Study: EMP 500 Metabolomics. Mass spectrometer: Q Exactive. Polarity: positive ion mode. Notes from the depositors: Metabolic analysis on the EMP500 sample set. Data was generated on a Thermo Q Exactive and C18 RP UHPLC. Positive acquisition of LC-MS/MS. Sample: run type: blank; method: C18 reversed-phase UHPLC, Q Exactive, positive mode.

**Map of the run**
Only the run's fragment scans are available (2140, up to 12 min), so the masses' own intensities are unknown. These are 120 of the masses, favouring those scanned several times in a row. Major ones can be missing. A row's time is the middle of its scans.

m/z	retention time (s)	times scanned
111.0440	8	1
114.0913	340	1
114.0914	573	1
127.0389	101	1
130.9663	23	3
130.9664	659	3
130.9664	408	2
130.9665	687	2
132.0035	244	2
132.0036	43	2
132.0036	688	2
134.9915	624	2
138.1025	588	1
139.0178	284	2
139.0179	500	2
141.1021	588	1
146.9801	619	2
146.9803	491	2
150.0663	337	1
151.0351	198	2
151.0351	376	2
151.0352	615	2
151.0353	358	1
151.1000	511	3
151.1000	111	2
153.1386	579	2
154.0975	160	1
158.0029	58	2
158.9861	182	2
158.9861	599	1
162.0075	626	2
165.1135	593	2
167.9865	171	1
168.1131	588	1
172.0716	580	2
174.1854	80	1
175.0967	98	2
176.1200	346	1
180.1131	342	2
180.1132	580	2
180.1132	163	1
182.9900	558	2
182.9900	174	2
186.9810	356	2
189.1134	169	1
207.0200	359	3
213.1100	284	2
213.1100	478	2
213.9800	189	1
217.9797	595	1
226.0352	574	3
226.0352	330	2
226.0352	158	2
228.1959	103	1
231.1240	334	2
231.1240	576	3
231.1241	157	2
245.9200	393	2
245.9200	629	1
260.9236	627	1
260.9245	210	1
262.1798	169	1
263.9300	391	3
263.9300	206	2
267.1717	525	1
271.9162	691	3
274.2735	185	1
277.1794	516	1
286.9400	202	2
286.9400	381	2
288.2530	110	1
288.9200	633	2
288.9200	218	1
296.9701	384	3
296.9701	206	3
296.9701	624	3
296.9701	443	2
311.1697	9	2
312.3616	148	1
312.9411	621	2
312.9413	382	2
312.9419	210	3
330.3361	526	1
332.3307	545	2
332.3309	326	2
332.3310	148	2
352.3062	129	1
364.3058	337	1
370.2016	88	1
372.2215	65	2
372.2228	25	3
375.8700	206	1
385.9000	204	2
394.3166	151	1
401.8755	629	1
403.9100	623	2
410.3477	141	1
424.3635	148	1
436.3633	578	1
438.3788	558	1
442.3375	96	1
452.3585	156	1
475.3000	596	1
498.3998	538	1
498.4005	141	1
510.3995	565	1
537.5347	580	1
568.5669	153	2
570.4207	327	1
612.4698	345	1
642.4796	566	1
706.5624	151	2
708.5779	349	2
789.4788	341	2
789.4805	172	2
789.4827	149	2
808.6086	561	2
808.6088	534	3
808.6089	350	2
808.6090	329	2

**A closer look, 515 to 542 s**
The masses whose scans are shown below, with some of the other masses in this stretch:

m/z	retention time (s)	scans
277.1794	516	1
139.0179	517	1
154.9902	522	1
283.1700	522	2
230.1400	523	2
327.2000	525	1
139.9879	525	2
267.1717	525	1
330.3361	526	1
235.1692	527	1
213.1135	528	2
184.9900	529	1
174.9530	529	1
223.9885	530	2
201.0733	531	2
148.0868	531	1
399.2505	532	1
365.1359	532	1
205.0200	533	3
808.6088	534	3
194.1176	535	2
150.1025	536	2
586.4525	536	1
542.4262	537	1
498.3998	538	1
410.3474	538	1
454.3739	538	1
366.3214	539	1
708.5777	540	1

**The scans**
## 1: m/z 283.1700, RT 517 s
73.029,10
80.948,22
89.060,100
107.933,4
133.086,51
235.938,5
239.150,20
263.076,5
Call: Small ions: 89.060 C4H9O2+, 73.029 C3H5O2+. Formula: undetermined. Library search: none.

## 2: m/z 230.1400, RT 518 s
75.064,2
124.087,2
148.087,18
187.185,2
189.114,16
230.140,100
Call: Tentative composition C12H16N5+.
Peaks: 124.087 C6H10N3+; 148.087 C8H10N3+ loss of C4H6N2; 189.114 C10H13N4+ loss of C2H3N; 230.140 precursor

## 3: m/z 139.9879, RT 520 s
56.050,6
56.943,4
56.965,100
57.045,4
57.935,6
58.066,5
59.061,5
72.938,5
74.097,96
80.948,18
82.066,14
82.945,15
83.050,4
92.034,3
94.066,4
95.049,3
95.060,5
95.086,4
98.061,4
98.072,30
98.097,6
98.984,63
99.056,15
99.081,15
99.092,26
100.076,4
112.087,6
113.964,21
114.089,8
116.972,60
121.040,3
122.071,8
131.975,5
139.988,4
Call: Reads as inorganic or metal-containing ion.

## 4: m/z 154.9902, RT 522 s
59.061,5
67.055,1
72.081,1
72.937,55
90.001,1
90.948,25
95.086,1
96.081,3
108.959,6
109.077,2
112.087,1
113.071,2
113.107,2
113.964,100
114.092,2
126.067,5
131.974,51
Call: Reads as inorganic or metal-containing ion.

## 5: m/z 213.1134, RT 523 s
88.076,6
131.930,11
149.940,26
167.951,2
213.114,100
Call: Reads as inorganic or metal-containing ion.

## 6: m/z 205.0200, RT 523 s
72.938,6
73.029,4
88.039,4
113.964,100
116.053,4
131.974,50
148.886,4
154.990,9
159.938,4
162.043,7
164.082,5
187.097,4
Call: Reads as inorganic or metal-containing ion.

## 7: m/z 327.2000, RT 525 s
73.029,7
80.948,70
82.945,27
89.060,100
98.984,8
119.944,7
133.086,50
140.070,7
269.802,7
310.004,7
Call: Likely heptaethylene glycol, OCCOCCOCCOCCOCCOCCOCCO (C14H30O8, [M+H]+). Class: Organooxygen compounds. A better scan would help confirm this.
Peaks: 73.029 C3H5O2+; 89.060 C4H9O2+ (*CCOCCO); 133.086 C6H13O3+ (*CCOCCOCCO)
Ranked candidates for C14H30O8 [M+H]+: heptaethylene glycol, OCCOCCOCCOCCOCCOCCOCCO, p=0.90; none of these, p=0.10

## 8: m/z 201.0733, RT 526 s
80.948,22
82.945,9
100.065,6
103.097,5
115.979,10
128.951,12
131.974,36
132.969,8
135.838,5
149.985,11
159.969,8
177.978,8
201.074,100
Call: Reads as inorganic or metal-containing ion.

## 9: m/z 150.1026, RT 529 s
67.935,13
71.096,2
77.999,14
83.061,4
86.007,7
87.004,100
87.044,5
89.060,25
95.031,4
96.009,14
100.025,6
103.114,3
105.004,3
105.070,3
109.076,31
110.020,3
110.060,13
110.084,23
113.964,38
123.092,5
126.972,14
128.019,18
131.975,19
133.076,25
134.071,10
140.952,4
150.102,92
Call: Tentative composition C8H12N3+. The call may need more than this one scan.

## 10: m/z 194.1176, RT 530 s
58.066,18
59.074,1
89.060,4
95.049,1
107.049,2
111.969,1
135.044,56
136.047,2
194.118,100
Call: Tentatively (4-carboxyphenyl)methyl-trimethylazanium, C[N+](C)(C)Cc1ccc(C(=O)O)cc1 (C11H16NO2, [M]+).
Peaks: 58.066 C3H8N+; 107.049 C7H7O+ loss of C4H9NO; 135.044 C8H7O2+ loss of C3H9N; 194.118 precursor
Ranked candidates for C11H16NO2 [M]+: (4-carboxyphenyl)methyl-trimethylazanium, C[N+](C)(C)Cc1ccc(C(=O)O)cc1, p=0.58; (3-carboxyphenyl)methyl-trimethylazanium, C[N+](C)(C)Cc1cccc(C(=O)O)c1, p=0.06; none of these, p=0.36

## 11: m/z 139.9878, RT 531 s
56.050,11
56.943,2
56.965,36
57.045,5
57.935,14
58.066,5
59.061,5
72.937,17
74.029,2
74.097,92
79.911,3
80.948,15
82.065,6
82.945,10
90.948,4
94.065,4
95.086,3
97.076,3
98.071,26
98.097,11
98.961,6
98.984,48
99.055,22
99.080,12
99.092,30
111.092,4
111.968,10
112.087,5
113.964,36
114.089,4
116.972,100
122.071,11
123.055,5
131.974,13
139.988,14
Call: Reads as inorganic or metal-containing ion.

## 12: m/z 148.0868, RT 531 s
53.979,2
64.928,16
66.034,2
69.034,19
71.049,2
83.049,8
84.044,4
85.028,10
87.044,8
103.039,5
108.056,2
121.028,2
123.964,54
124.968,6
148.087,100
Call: Tentative composition C8H10N3+. A better scan would help confirm this.

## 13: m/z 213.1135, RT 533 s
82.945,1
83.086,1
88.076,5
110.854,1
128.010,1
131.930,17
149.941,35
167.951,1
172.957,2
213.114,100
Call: Reads as inorganic or metal-containing ion.

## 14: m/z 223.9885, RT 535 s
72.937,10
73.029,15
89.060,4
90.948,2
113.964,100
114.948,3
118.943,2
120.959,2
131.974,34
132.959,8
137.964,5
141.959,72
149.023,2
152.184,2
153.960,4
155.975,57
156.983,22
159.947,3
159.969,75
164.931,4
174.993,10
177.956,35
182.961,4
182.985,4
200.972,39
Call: Reads as inorganic or metal-containing ion.

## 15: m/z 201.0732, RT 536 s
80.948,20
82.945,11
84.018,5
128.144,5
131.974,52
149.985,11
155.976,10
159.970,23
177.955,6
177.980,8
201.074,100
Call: Reads as inorganic or metal-containing ion.

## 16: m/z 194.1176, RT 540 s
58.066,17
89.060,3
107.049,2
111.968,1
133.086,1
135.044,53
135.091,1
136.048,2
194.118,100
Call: Tentatively (4-carboxyphenyl)methyl-trimethylazanium, C[N+](C)(C)Cc1ccc(C(=O)O)cc1 (C11H16NO2, [M]+).
Peaks: 58.066 C3H8N+; 135.044 C8H7O2+ loss of C3H9N; 194.118 precursor
Ranked candidates for C11H16NO2 [M]+: (4-carboxyphenyl)methyl-trimethylazanium, C[N+](C)(C)Cc1ccc(C(=O)O)cc1, p=0.58; (3-carboxyphenyl)methyl-trimethylazanium, C[N+](C)(C)Cc1cccc(C(=O)O)c1, p=0.06; none of these, p=0.36

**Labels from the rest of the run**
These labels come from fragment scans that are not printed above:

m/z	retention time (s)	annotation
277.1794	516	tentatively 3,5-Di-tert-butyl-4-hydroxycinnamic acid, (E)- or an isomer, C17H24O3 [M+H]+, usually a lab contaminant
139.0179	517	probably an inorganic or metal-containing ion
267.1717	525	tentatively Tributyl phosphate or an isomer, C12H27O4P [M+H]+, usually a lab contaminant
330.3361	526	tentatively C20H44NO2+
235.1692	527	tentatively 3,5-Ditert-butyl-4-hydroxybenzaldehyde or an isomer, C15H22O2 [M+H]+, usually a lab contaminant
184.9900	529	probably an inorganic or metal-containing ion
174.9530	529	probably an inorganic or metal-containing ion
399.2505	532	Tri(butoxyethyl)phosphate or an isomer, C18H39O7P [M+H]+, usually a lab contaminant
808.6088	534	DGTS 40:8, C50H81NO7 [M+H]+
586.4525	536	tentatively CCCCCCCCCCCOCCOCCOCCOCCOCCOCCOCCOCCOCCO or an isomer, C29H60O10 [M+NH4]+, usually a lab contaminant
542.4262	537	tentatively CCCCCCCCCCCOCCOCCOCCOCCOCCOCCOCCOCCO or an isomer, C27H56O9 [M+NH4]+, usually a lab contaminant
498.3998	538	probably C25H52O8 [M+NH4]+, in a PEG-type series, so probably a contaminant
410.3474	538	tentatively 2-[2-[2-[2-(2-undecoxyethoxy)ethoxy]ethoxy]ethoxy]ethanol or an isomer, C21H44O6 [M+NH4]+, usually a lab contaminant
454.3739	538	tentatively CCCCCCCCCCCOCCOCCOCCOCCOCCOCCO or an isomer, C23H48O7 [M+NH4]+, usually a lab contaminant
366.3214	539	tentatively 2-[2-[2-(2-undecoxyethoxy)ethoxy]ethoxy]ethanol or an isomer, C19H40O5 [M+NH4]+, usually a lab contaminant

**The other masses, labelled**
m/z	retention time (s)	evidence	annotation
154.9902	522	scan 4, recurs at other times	probably an inorganic or metal-containing ion (perhaps background, or a peak's tail)
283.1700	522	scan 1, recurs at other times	no label (perhaps background, or a peak's tail)
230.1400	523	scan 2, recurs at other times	tentatively C12H16N5+ (perhaps background, or a peak's tail)
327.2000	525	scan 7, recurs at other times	likely heptaethylene glycol, C14H30O8 [M+H]+, usually a lab contaminant (perhaps background, or a peak's tail)
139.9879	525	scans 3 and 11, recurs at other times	probably an inorganic or metal-containing ion (perhaps background, or a peak's tail)
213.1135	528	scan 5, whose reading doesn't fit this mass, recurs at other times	no label (perhaps background, or a peak's tail)
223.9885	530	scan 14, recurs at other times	probably an inorganic or metal-containing ion (perhaps background, or a peak's tail)
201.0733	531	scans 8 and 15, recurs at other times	probably an inorganic or metal-containing ion (perhaps background, or a peak's tail)
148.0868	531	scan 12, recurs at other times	tentatively C8H10N3+ (perhaps background, or a peak's tail)
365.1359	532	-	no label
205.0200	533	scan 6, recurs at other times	probably an inorganic or metal-containing ion (perhaps background, or a peak's tail)
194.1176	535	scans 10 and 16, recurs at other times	tentatively (4-carboxyphenyl)methyl-trimethylazanium, C11H16NO2 [M]+, usually a lab contaminant (perhaps background, or a peak's tail)
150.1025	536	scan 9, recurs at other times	tentatively C8H12N3+ (perhaps background, or a peak's tail)
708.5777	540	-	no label